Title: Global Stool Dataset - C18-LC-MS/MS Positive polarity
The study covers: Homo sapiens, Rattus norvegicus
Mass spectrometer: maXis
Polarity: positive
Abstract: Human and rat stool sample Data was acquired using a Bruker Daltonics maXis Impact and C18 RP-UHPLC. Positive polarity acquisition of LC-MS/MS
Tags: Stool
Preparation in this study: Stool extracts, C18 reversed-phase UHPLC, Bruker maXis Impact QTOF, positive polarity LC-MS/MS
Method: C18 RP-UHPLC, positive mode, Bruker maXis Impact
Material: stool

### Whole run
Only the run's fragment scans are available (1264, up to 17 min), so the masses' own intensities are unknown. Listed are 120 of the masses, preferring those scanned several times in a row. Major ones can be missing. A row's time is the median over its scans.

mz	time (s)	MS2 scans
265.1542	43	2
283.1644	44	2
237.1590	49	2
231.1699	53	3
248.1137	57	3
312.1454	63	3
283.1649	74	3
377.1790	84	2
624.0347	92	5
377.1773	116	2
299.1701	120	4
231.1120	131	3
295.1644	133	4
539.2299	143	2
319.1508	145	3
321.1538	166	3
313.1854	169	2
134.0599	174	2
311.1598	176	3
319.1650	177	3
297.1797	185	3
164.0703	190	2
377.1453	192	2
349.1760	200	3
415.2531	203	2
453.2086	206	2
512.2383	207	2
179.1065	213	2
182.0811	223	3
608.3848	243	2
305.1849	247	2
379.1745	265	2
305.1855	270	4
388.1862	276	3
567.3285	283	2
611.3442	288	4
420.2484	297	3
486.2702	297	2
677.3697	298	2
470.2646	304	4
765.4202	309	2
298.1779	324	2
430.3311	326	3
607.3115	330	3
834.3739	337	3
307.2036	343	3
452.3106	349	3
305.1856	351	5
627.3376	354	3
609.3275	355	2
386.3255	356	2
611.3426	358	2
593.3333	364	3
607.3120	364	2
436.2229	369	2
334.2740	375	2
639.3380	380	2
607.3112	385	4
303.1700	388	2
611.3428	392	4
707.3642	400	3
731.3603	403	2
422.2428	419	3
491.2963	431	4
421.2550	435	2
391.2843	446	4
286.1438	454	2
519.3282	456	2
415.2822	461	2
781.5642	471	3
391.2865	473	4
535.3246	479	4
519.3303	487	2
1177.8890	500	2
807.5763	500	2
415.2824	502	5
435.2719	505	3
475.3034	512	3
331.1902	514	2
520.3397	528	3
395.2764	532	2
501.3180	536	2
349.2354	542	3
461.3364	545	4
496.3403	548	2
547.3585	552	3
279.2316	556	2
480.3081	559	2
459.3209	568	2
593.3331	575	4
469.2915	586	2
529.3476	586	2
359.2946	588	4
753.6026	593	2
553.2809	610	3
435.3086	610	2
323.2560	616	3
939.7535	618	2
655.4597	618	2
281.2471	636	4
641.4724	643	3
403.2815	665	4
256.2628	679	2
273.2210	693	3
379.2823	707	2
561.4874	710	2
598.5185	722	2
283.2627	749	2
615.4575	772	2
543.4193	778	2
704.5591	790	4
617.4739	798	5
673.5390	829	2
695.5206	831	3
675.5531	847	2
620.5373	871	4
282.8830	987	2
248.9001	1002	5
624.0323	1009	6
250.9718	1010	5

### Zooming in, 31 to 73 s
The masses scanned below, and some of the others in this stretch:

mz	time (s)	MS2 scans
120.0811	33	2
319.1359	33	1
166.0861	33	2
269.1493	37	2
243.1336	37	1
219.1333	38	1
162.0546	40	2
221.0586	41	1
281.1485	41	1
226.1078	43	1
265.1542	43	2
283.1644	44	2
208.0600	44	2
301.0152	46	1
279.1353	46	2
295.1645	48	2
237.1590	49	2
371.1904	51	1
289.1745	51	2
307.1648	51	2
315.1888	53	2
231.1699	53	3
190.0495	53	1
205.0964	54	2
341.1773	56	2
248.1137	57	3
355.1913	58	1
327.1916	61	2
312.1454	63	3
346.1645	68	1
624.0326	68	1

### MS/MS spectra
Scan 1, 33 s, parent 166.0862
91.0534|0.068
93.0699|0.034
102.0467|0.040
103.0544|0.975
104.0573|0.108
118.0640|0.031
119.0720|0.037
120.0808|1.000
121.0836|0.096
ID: The ion is C9H12NO2+. (p = 1.00) Likely class: Carboxylic acids and derivatives.

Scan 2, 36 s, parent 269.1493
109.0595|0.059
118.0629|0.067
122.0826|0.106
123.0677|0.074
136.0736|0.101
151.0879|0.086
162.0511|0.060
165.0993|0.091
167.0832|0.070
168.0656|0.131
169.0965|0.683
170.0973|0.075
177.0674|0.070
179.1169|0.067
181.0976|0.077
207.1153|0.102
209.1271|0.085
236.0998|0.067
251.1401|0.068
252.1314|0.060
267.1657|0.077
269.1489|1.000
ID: Neutral losses: C2H4O2 to 209.1271. Formula candidates: C13H21N2O4+ 0.78. If right, neutral C13H20N2O4, [M+H]+. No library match.

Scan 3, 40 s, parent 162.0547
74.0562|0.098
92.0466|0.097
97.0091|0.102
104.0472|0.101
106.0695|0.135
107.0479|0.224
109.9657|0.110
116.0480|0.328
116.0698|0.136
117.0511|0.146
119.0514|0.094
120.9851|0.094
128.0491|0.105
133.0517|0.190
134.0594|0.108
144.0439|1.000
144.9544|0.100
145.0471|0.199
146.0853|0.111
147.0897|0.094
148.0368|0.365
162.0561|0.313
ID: The ion is C9H8NO2+. May be an in-source fragment. (p = 0.99)

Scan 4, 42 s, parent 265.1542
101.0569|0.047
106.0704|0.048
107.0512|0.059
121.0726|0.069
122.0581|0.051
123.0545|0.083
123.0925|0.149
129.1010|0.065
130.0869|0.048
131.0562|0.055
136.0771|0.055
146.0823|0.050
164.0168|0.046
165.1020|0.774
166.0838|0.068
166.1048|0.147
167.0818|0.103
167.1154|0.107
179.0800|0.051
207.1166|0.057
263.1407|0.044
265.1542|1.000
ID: Tentative composition C14H21N2O3+. This scan alone may not settle the call. (p = 0.74)

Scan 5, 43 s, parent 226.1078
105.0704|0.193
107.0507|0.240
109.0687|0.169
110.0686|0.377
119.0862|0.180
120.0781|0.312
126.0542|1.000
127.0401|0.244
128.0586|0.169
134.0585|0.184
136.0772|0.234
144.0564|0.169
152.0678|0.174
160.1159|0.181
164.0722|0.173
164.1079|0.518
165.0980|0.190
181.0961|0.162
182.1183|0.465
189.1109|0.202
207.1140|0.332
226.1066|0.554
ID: Neutral losses: CO2 to 182.1183. Tentative composition C11H16NO4+. (p = 0.77)

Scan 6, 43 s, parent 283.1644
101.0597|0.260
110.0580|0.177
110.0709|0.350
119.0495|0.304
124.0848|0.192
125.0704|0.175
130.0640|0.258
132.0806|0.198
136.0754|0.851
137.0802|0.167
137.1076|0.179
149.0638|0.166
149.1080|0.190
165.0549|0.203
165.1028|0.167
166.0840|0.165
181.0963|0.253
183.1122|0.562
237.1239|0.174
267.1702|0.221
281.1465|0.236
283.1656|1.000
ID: Neutral losses: C2H6O to 237.1239, C6H10O4 to 137.1076. By mass alone: 137.1076 C8H13N2+, 132.0806 C9H10N+. Formula candidates: C14H23N2O4+ 0.36. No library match.

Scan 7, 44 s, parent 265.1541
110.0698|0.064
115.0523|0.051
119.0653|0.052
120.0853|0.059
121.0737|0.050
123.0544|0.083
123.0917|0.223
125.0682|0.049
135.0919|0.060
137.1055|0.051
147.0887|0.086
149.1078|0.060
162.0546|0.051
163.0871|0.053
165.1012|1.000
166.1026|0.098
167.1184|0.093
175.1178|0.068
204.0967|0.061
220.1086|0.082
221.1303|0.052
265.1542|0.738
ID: Ion C14H21N2O3+, likely [M+H]+ of C14H20N2O3; structure open. This scan alone may not settle the call. (p = 0.73)

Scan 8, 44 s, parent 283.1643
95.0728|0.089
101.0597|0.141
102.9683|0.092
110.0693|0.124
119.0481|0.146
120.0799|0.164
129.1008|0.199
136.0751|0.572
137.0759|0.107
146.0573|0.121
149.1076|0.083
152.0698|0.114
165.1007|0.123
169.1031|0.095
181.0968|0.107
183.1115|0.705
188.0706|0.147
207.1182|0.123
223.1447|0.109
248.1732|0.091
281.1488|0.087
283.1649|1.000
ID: Tentative composition C14H23N2O4+. (p = 0.56)

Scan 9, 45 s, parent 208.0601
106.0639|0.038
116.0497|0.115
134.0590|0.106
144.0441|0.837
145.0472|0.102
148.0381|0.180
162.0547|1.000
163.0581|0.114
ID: Ion C10H10NO4+, likely [M+H]+ of C10H9NO4; structure open. (p = 0.99). Likely class: Indoles and derivatives.
Structure candidates for C10H9NO4 [M+H]+, most likely first:
  0.14 2-(7-hydroxy-2-oxo-1,3-dihydroindol-3-yl)acetic acid, O=C(O)CC1C(=O)Nc2c(O)cccc21
  0.05 2-(6-hydroxy-2-oxo-1,3-dihydroindol-3-yl)acetic acid, O=C(O)CC1C(=O)Nc2cc(O)ccc21
  0.03 2-(5-hydroxy-2-oxo-1,3-dihydroindol-3-yl)acetic acid, O=C(O)CC1C(=O)Nc2ccc(O)cc21 (in silico)
  0.78 other

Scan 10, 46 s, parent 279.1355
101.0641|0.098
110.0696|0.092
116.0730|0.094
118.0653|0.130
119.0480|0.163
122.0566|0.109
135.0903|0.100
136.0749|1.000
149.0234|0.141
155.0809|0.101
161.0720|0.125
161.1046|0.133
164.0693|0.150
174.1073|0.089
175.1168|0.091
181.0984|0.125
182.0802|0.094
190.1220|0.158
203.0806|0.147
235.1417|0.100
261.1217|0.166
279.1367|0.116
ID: Ion C14H19N2O4+, likely [M+H]+ of C14H18N2O4; structure open. (p = 0.81) Likely class: Carboxylic acids and derivatives. This scan alone may not settle the call.

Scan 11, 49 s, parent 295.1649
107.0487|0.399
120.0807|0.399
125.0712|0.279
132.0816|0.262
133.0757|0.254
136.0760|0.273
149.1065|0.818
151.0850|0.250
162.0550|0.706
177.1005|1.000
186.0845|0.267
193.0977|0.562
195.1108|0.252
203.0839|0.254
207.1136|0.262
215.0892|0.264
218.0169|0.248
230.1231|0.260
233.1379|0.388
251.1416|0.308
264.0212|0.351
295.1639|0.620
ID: Neutral losses: C6H10O4 to 149.1065. Tentative composition C15H23N2O4+. This scan alone may not settle the call. (p = 0.65)

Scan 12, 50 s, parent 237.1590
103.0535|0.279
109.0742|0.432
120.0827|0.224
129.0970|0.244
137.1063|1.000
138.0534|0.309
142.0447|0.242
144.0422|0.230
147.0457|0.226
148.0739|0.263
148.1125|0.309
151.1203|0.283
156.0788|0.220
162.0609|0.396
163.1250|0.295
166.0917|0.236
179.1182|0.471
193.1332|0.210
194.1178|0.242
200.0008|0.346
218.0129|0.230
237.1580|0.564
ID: Tentative composition C13H21N2O2+. This scan alone may not settle the call. Some main peaks are unassigned, so the spectrum may be mixed.

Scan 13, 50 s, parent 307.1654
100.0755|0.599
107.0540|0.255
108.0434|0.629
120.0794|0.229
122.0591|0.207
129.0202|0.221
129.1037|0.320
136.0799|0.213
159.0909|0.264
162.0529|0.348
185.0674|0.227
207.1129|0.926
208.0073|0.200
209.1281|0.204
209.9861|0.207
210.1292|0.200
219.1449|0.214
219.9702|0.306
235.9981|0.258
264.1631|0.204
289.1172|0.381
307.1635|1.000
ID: Formula candidates: C16H23N2O4+ 0.19. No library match.

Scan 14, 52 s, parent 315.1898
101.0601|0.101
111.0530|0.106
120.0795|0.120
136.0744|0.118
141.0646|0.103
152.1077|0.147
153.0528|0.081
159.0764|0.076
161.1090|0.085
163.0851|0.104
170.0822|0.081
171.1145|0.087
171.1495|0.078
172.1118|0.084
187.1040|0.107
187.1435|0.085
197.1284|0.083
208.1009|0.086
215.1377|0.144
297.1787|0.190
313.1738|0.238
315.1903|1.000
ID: Neutral losses: H2O to 297.1787. By mass alone: 172.1118 C12H14N+, 152.1077 C9H14NO+. Formula candidates: C15H27N2O5+ 0.57. If right, neutral C15H26N2O5, [M+H]+. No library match.

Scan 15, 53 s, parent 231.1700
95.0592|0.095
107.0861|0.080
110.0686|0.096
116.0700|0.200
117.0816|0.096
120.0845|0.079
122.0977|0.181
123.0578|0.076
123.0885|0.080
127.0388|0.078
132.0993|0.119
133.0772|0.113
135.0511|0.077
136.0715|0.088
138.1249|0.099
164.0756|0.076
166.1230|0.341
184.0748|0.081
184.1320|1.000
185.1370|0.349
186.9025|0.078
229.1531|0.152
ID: Tentative composition C11H23N2O3+. This scan alone may not settle the call. (p = 0.72)

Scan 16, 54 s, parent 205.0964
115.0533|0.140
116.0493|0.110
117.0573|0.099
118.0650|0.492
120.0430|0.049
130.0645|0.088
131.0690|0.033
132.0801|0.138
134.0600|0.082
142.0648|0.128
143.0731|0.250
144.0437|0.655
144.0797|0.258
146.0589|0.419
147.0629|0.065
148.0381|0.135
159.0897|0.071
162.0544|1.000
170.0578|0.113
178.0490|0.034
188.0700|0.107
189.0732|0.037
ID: The ion is C11H13N2O2+. (p = 1.00)

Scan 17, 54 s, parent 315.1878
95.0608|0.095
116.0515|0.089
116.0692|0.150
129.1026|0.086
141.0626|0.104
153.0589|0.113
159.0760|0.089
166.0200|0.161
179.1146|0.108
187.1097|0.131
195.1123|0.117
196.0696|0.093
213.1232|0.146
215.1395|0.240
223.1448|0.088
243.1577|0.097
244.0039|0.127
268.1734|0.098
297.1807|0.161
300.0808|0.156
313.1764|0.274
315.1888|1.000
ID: By mass alone: 116.0692 C5H10NO2+, 95.0608 C5H7N2+. No confident formula. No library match.

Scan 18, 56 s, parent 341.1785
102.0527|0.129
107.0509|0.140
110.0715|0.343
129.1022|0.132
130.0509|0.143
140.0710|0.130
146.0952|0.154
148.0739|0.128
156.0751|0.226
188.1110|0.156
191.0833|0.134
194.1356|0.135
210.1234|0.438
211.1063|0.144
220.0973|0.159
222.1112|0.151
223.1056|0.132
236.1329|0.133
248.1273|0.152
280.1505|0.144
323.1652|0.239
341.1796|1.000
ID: Neutral losses: H2O to 323.1652. No confident formula. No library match.

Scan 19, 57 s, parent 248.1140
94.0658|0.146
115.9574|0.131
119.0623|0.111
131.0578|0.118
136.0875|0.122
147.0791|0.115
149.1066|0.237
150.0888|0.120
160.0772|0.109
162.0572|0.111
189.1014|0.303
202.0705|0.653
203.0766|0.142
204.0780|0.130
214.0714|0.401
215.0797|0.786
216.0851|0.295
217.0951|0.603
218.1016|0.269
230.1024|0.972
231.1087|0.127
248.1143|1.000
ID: Neutral losses: H2O to 230.1024, CH2O to 218.1016, C2H6O to 202.0705. Ion C11H14N5O2+, likely [M+H]+ of C11H13N5O2; structure open. This scan alone may not settle the call. (p = 0.72).
Structure candidates for C11H13N5O2 [M+H]+, most likely first:
  0.12 CC(CO)c1cn2c3nc[nH]c3c(=O)n(C)c2n1 (in silico)
  0.88 other

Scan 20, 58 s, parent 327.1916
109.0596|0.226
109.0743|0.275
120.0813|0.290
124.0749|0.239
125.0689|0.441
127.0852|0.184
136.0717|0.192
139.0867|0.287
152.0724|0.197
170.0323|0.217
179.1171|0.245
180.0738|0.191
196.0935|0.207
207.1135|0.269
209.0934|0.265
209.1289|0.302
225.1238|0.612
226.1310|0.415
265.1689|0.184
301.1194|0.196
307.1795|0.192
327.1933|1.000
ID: Tentative composition C16H27N2O5+. This spectrum alone may not be enough to confirm it. (p = 0.51)

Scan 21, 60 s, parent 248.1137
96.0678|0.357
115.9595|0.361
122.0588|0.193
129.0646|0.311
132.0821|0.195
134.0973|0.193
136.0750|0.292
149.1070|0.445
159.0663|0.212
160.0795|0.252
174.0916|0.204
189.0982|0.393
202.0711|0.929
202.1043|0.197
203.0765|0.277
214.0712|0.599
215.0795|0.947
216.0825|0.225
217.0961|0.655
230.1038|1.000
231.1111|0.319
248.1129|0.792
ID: Neutral losses: H2O to 230.1038, C2H6O to 202.0711. Ion C11H14N5O2+, likely [M+H]+ of C11H13N5O2; structure open. This scan alone may not settle the call. (p = 0.71).
Structure candidates for C11H13N5O2 [M+H]+, most likely first:
  0.12 CC(CO)c1cn2c3nc[nH]c3c(=O)n(C)c2n1 (in silico)
  0.88 other

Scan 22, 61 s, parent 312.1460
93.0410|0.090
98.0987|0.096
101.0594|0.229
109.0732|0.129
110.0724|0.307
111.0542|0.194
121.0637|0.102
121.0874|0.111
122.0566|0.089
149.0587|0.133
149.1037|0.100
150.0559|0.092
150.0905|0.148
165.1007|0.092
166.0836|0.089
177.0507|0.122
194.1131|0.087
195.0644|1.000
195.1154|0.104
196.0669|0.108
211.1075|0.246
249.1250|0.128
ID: Tentative composition C15H22NO6+. This scan alone may not settle the call. (p = 0.59)

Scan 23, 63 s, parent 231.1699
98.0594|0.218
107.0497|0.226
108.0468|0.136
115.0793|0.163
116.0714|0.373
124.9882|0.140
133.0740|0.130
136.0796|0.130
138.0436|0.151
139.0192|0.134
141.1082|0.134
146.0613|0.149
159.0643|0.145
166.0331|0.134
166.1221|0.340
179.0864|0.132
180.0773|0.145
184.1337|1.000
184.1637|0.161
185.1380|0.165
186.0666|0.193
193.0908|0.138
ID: By mass alone: 116.0714 C5H10NO2+. Formula candidates: C11H23N2O3+ 0.25. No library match.

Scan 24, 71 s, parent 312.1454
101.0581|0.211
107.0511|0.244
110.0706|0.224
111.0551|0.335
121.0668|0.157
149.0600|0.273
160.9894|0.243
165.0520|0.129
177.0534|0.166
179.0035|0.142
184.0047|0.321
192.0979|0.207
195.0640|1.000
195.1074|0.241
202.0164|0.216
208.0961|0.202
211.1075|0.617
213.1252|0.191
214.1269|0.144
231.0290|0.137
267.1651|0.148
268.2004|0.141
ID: Tentative composition C15H22NO6+. Some main peaks are unassigned, so the spectrum may be mixed.

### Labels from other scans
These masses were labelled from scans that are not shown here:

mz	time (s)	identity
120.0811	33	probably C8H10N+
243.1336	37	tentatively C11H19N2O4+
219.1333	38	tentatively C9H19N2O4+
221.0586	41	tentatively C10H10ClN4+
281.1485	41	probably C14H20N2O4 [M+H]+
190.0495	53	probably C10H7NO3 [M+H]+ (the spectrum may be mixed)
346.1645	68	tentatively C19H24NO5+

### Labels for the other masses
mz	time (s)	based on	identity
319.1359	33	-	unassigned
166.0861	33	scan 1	C9H12NO2+
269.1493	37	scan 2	unassigned
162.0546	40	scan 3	C9H8NO2+
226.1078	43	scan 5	tentatively C11H16NO4+
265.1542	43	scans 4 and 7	probably C14H20N2O3 [M+H]+
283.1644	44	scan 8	tentatively C14H23N2O4+
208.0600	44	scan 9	probably C10H9NO4 [M+H]+
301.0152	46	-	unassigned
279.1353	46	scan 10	probably C14H18N2O4 [M+H]+
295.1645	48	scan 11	tentatively C15H23N2O4+
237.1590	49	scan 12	tentatively C13H21N2O2+ (the spectrum may be mixed)
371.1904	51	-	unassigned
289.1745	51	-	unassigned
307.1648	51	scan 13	unassigned
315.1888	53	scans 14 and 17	unassigned
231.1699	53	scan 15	tentatively C11H23N2O3+
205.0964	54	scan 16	C11H13N2O2+
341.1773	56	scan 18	unassigned
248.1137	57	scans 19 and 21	probably C11H13N5O2 [M+H]+
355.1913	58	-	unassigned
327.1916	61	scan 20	tentatively C16H27N2O5+
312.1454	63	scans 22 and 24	tentatively C15H22NO6+
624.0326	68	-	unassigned